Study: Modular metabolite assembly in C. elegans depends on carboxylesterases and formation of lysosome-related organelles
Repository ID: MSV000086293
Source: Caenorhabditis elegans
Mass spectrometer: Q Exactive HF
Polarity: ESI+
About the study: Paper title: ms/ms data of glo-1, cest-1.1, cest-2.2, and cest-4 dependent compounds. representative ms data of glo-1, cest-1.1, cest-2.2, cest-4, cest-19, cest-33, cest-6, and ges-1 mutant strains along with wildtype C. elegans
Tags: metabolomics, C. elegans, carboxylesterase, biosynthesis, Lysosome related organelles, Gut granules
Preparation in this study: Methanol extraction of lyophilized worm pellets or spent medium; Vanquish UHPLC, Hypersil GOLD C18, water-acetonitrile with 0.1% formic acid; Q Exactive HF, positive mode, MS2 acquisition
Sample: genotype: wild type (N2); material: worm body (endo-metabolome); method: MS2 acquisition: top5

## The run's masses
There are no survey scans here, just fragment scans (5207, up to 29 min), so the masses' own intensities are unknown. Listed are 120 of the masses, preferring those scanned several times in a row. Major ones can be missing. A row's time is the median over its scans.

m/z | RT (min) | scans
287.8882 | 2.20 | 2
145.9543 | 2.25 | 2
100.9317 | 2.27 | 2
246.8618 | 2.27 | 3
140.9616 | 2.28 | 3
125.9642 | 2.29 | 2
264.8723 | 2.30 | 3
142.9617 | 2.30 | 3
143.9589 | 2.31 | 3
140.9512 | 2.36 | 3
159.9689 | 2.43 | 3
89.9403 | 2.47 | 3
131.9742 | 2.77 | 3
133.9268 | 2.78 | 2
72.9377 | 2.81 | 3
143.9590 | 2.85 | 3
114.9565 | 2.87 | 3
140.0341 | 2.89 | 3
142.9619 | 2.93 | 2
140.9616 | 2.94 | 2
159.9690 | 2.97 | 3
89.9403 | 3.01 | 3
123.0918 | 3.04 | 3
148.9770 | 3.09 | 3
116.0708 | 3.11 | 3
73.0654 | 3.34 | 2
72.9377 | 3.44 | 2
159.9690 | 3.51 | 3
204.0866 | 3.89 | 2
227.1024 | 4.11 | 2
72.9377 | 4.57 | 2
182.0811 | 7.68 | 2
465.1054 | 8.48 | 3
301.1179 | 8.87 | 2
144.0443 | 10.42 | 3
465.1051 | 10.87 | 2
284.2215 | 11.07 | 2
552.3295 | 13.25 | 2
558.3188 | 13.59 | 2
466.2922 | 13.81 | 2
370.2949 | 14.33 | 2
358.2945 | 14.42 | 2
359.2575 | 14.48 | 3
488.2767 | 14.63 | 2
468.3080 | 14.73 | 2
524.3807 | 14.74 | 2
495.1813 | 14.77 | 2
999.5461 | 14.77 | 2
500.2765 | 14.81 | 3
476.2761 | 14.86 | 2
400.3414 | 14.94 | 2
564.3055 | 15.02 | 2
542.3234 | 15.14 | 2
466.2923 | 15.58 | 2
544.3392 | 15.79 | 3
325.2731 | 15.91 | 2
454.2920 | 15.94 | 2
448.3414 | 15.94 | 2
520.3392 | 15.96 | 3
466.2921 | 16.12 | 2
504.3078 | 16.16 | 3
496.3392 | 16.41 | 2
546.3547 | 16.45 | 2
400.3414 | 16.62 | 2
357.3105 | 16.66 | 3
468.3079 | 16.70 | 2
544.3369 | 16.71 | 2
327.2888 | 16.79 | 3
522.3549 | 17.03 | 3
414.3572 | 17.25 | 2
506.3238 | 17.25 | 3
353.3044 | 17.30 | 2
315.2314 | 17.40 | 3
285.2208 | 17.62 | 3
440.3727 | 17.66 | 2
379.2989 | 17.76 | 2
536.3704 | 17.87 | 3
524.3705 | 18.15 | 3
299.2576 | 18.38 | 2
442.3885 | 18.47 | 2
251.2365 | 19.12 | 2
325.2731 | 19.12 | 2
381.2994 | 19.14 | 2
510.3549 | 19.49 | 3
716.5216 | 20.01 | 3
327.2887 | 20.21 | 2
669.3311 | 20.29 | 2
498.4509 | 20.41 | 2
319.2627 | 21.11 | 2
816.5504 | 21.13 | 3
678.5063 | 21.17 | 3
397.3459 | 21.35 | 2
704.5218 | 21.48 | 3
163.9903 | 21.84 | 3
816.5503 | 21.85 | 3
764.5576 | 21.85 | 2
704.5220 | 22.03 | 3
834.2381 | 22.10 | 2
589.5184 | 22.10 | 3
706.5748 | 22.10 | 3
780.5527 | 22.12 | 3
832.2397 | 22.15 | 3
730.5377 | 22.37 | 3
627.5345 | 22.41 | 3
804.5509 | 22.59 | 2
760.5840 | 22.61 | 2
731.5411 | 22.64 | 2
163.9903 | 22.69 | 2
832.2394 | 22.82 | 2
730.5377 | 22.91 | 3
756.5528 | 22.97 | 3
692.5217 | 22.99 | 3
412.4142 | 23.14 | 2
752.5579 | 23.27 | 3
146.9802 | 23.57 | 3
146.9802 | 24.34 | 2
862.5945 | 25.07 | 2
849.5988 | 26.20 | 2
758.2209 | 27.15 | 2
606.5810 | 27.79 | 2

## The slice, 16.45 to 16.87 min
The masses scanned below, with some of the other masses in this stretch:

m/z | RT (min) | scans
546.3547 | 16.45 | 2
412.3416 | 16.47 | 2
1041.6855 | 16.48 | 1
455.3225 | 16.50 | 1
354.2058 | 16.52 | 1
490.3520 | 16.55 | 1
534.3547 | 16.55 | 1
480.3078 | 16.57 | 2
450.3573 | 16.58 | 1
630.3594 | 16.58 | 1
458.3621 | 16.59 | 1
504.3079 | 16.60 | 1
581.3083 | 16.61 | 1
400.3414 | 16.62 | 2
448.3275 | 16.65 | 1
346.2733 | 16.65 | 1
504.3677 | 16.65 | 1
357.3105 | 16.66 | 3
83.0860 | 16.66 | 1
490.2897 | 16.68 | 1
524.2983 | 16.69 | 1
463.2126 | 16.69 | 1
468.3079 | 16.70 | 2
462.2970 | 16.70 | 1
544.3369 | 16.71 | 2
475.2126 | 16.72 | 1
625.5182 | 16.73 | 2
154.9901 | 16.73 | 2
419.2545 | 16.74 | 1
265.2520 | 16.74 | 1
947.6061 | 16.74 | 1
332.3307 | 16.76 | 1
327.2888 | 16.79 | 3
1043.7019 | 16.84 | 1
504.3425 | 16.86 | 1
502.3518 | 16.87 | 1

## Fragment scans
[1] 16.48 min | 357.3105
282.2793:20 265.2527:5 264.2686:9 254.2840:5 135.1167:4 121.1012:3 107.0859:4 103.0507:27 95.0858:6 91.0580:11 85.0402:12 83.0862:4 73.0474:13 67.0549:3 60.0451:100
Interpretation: Tentative composition C20H41N2O3+.
Fragment ions: m/z 60.0451 C2H6NO+ | m/z 83.0862 C6H11+ | m/z 85.0402 C3H5N2O+ | m/z 95.0858 C7H11+ | m/z 103.0507 C3H7N2O2+ | m/z 264.2686 C18H34N+ | m/z 265.2527 C18H33O+ | m/z 282.2793 C18H36NO+

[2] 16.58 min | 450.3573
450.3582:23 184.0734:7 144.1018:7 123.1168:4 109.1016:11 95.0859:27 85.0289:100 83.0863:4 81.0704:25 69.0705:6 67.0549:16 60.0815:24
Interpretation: Fragments are those of a acylcarnitine. Mass fits CAR 20:3, C27H47NO4, as [M+H]+.
Fragment ions: m/z 60.0815 C3H10N+ | m/z 67.0549 C5H7+ | m/z 69.0705 C5H9+ | m/z 81.0704 C6H9+ | m/z 83.0863 C6H11+ | m/z 85.0289 C4H5O2+ | m/z 95.0859 C7H11+ | m/z 109.1016 C8H13+ | m/z 123.1168 C9H15+ | m/z 144.1018 C7H14NO2+ | m/z 450.3582 C27H48NO4+ (precursor)

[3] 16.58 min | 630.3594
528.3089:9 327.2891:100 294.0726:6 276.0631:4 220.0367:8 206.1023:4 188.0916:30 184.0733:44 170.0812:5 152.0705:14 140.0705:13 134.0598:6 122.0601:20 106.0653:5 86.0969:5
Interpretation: Fragments with one fitting formula: 122.0601 C7H8NO+, 106.0653 C7H8N+. No confident formula. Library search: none.

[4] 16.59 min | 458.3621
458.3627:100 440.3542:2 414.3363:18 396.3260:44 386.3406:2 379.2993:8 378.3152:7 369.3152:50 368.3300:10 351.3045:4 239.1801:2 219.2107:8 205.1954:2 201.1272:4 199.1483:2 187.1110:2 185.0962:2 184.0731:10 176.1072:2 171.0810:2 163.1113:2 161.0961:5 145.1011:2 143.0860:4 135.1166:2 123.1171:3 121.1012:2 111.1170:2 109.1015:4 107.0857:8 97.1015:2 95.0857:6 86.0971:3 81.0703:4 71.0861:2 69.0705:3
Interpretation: Fragments with one fitting formula: 143.0860 C11H11+, 123.1171 C9H15+, 109.1015 C8H13+, 107.0857 C8H11+, 95.0857 C7H11+, 86.0971 C5H12N+, 81.0703 C6H9+, 69.0705 C5H9+. No confident formula. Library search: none.

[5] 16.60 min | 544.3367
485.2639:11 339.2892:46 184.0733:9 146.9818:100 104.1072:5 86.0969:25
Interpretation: Likely the lipid LPC 18:1 (C26H52NO7P, [M+Na]+).
Fragment ions: m/z 86.0969 C5H12N+ | m/z 104.1072 C5H14NO+ | m/z 146.9818 C2H5NaO4P+ | m/z 339.2892 C19H40NaO3+ | m/z 485.2639 C23H43NaO7P+

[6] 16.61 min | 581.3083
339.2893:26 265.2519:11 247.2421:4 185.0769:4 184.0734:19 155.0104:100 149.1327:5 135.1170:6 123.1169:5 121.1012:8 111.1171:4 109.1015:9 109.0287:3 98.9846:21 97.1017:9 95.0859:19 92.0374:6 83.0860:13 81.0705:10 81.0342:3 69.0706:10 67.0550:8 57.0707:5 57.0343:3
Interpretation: A weak lead: LPI 18:1, C27H51O12P, [M+H-H2O]+.
Fragment ions: m/z 57.0707 C4H9+ | m/z 67.0550 C5H7+ | m/z 69.0706 C5H9+ | m/z 81.0705 C6H9+ | m/z 83.0860 C6H11+ | m/z 95.0859 C7H11+ | m/z 97.1017 C7H13+ | m/z 98.9846 H4O4P+ | m/z 109.1015 C8H13+ | m/z 111.1171 C8H15+ | m/z 121.1012 C9H13+ | m/z 123.1169 C9H15+ | m/z 135.1170 C10H15+ | m/z 149.1327 C11H17+ | m/z 155.0104 C3H8O5P+ | m/z 247.2421 C18H31+

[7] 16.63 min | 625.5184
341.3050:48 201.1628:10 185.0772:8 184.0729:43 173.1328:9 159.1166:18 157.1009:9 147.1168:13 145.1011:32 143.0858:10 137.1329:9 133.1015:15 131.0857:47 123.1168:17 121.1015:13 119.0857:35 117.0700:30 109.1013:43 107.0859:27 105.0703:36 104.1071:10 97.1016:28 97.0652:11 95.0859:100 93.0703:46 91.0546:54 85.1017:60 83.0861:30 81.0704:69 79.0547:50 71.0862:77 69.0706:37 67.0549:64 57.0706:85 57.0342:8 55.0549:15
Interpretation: Ranked ion formulas (unconfirmed): C41H69O4+, score 0.88. Top candidate: [M+H]+ of C41H68O4. Assuming C41H69O4+: fragments: 341.3050 C21H41O3+, 173.1328 C13H17+, 159.1166 C12H15+, 157.1009 C12H13+, 147.1168 C11H15+, 145.1011 C11H13+, 143.0858 C11H11+, 137.1329 C10H17+, 133.1015 C10H13+, 131.0857 C10H11+, 123.1168 C9H15+, 121.1015 C9H13+, 119.0857 C9H11+, 117.0700 C9H9+, 109.1013 C8H13+, 107.0859 C8H11+, 105.0703 C8H9+, 97.1016 C7H13+, 97.0652 C6H9O+, 95.0859 C7H11+, 93.0703 C7H9+, 91.0546 C7H7+, 85.1017 C6H13+, 83.0861 C6H11+, 81.0704 C6H9+, 79.0547 C6H7+, 71.0862 C5H11+, 69.0706 C5H9+, 67.0549 C5H7+, 57.0706 C4H9+, 57.0342 C3H5O+, 55.0549 C4H7+. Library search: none.

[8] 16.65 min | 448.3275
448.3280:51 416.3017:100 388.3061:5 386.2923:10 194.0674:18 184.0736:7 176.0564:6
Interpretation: Ranked ion formulas (unconfirmed): C23H46NO7+, score 0.27. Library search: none.

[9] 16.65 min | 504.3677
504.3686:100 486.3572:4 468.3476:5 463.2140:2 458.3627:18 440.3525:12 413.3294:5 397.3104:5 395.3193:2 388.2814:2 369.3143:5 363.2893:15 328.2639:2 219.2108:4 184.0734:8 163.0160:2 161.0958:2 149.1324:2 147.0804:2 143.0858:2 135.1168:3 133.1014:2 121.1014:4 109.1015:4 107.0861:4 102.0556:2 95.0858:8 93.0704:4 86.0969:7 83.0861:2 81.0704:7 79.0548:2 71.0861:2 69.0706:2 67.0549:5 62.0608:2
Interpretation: Precursor loses 2 H2O to 468.3476, CH2O2 + H2O to 440.3525. Fragments with one fitting formula: 149.1324 C11H17+, 143.0858 C11H11+, 135.1168 C10H15+, 133.1014 C10H13+, 121.1014 C9H13+, 109.1015 C8H13+, 107.0861 C8H11+, 102.0556 C4H8NO2+, 95.0858 C7H11+, 93.0704 C7H9+, 86.0969 C5H12N+, 83.0861 C6H11+, 81.0704 C6H9+, 79.0548 C6H7+, 71.0861 C5H11+, 69.0706 C5H9+, 67.0549 C5H7+, 62.0608 C2H8NO+. No confident formula. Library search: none.

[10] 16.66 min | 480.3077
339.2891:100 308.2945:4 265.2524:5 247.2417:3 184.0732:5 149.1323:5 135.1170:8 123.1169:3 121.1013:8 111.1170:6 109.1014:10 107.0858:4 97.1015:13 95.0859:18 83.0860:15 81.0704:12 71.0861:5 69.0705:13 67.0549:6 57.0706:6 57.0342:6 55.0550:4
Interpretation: LPE 18:1, C23H46NO7P, [M+H]+; lysophosphatidylethanolamine by its class-specific fragments.
Fragment ions: m/z 55.0550 C4H7+ | m/z 57.0342 C3H5O+ | m/z 57.0706 C4H9+ | m/z 67.0549 C5H7+ | m/z 69.0705 C5H9+ | m/z 71.0861 C5H11+ | m/z 81.0704 C6H9+ | m/z 83.0860 C6H11+ | m/z 95.0859 C7H11+ | m/z 97.1015 C7H13+ | m/z 109.1014 C8H13+ | m/z 111.1170 C8H15+ | m/z 121.1013 C9H13+ | m/z 135.1170 C10H15+ | m/z 149.1323 C11H17+

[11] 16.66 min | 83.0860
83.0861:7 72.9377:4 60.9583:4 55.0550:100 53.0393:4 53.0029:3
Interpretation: Precursor loses C2H4 to 55.0550. Fragments with one fitting formula: 55.0550 C4H7+. No confident formula. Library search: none.

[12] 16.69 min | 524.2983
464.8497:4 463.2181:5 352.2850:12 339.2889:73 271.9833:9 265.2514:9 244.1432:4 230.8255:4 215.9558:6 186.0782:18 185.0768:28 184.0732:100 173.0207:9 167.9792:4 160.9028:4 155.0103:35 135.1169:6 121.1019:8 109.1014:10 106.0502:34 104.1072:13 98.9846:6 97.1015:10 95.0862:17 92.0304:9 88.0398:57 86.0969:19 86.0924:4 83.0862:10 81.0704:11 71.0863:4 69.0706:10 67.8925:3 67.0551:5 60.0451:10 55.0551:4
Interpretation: Lipid LPS 18:1 (C24H46NO9P, [M+H]+); chains and positions are not fixed.
Fragment ions: m/z 60.0451 C2H6NO+ | m/z 67.0551 C5H7+ | m/z 69.0706 C5H9+ | m/z 81.0704 C6H9+ | m/z 83.0862 C6H11+ | m/z 86.0969 C5H12N+ | m/z 88.0398 C3H6NO2+ | m/z 95.0862 C7H11+ | m/z 97.1015 C7H13+ | m/z 98.9846 H4O4P+ | m/z 104.1072 C5H14NO+ | m/z 106.0502 C3H8NO3+ | m/z 109.1014 C8H13+ | m/z 121.1019 C9H13+ | m/z 135.1169 C10H15+ | m/z 155.0103 C3H8O5P+ | m/z 173.0207 C3H10O6P+ | m/z 184.0732 C5H15NO4P+ | m/z 352.2850 C21H38NO3+

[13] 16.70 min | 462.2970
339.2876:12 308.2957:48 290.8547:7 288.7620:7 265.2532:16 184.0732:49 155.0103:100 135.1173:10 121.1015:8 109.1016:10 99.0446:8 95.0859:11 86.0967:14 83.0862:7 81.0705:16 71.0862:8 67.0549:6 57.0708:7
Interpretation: Tentative composition C23H45NO6P+. Another ion of the same compound would help confirm this.
Fragment ions: m/z 57.0708 C4H9+ | m/z 67.0549 C5H7+ | m/z 71.0862 C5H11+ | m/z 81.0705 C6H9+ | m/z 83.0862 C6H11+ | m/z 86.0967 C5H12N+ | m/z 95.0859 C7H11+ | m/z 99.0446 C5H7O2+ | m/z 109.1016 C8H13+ | m/z 121.1015 C9H13+ | m/z 135.1173 C10H15+ | m/z 155.0103 C3H8O5P+ | m/z 184.0732 C5H15NO4P+ | m/z 265.2532 C18H33O+ | m/z 308.2957 C20H38NO+

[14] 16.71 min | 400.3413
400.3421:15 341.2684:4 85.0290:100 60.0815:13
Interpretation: Ion formula C23H46NO4+; adduct and structure open. Class: Fatty Acyls.
Fragment ions: m/z 60.0815 C3H10N+ | m/z 85.0290 C4H5O2+ | m/z 400.3421 C23H46NO4+ (precursor)

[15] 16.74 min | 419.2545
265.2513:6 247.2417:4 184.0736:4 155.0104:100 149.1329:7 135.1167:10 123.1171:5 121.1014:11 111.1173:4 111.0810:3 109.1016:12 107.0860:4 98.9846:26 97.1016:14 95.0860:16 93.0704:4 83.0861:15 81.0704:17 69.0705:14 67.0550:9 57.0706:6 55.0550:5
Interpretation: [M+H]+ of C21H39O6P; a weak lead is CPA(18:1(9Z)/0:0), CCCCCCCCC=CCCCCCCCC(=O)OCC1COP(=O)(O)O1 or something close to it. Class: Glycerophospholipids.
Fragment ions: m/z 55.0550 C4H7+ | m/z 57.0706 C4H9+ | m/z 67.0550 C5H7+ | m/z 69.0705 C5H9+ | m/z 81.0704 C6H9+ | m/z 83.0861 C6H11+ | m/z 95.0860 C7H11+ | m/z 97.1016 C7H13+ | m/z 98.9846 H4O4P+ | m/z 107.0860 C8H11+ | m/z 109.1016 C8H13+ | m/z 111.1173 C8H15+ | m/z 121.1014 C9H13+ | m/z 123.1171 C9H15+ | m/z 135.1167 C10H15+ | m/z 149.1329 C11H17+ | m/z 155.0104 C3H8O5P+

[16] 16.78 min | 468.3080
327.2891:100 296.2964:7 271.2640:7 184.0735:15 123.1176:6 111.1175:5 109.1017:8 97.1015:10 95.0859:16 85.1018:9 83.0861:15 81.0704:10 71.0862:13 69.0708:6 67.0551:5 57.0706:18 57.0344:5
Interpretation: Ion formula C22H47NO7P+; adduct and structure open.

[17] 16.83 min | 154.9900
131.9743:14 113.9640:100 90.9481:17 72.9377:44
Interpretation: Likely inorganic or metal-containing ion.

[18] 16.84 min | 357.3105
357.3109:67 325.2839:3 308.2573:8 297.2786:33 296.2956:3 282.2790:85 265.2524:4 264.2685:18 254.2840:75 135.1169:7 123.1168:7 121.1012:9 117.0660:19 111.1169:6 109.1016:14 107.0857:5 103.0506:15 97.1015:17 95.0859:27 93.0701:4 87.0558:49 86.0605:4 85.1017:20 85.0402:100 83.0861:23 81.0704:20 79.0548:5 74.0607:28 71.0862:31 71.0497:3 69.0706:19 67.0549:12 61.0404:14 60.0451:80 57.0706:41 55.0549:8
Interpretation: Tentative composition C20H41N2O3+.
Fragment ions: m/z 55.0549 C4H7+ | m/z 57.0706 C4H9+ | m/z 60.0451 C2H6NO+ | m/z 67.0549 C5H7+ | m/z 69.0706 C5H9+ | m/z 71.0862 C5H11+ | m/z 74.0607 C3H8NO+ | m/z 79.0548 C6H7+ | m/z 81.0704 C6H9+ | m/z 83.0861 C6H11+ | m/z 85.0402 C3H5N2O+ | m/z 85.1017 C6H13+ | m/z 87.0558 C3H7N2O+ | m/z 93.0701 C7H9+ | m/z 95.0859 C7H11+ | m/z 97.1015 C7H13+ | m/z 103.0506 C3H7N2O2+ | m/z 107.0857 C8H11+ | m/z 109.1016 C8H13+ | m/z 111.1169 C8H15+ | m/z 117.0660 C4H9N2O2+ | m/z 121.1012 C9H13+ | m/z 123.1168 C9H15+ | m/z 135.1169 C10H15+ | m/z 357.3109 C20H41N2O3+ (precursor)

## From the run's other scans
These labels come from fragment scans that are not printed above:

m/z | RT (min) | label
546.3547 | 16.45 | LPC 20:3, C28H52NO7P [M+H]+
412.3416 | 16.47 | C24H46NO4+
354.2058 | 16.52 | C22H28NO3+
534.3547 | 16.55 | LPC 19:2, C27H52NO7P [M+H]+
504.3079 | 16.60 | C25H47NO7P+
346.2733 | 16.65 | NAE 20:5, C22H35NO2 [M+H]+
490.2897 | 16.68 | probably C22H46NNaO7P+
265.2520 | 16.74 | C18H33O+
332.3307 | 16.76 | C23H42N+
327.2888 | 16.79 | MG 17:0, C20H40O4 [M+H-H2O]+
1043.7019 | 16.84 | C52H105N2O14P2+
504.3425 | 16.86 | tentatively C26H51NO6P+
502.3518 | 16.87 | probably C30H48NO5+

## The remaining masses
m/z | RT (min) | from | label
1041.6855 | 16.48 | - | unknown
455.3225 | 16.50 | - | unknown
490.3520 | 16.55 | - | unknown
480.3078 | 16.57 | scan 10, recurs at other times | LPE 18:1, C23H46NO7P [M+H]+ (perhaps background, or a peak's tail)
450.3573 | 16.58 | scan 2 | CAR 20:3, C27H47NO4 [M+H]+
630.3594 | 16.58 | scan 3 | unknown
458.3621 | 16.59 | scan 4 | unknown
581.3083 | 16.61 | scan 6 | tentatively LPI 18:1, C27H51O12P [M+H-H2O]+
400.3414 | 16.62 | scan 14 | C23H46NO4+
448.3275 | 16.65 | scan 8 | unknown
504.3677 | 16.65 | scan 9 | unknown
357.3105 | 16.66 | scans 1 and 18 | tentatively C20H41N2O3+
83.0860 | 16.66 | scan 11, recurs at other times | unknown (perhaps background, or a peak's tail)
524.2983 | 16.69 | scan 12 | LPS 18:1, C24H46NO9P [M+H]+
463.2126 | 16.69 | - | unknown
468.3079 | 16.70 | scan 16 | probably C22H47NO7P+
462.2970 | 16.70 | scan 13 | tentatively C23H45NO6P+
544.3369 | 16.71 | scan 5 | likely LPC 18:1, C26H52NO7P [M+Na]+
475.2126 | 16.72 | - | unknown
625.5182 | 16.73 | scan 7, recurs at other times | unknown (perhaps background, or a peak's tail)
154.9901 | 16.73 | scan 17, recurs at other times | probably an inorganic or metal-containing ion (perhaps background, or a peak's tail)
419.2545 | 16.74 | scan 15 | tentatively CPA(18:1(9Z)/0:0) or an isomer, C21H39O6P [M+H]+
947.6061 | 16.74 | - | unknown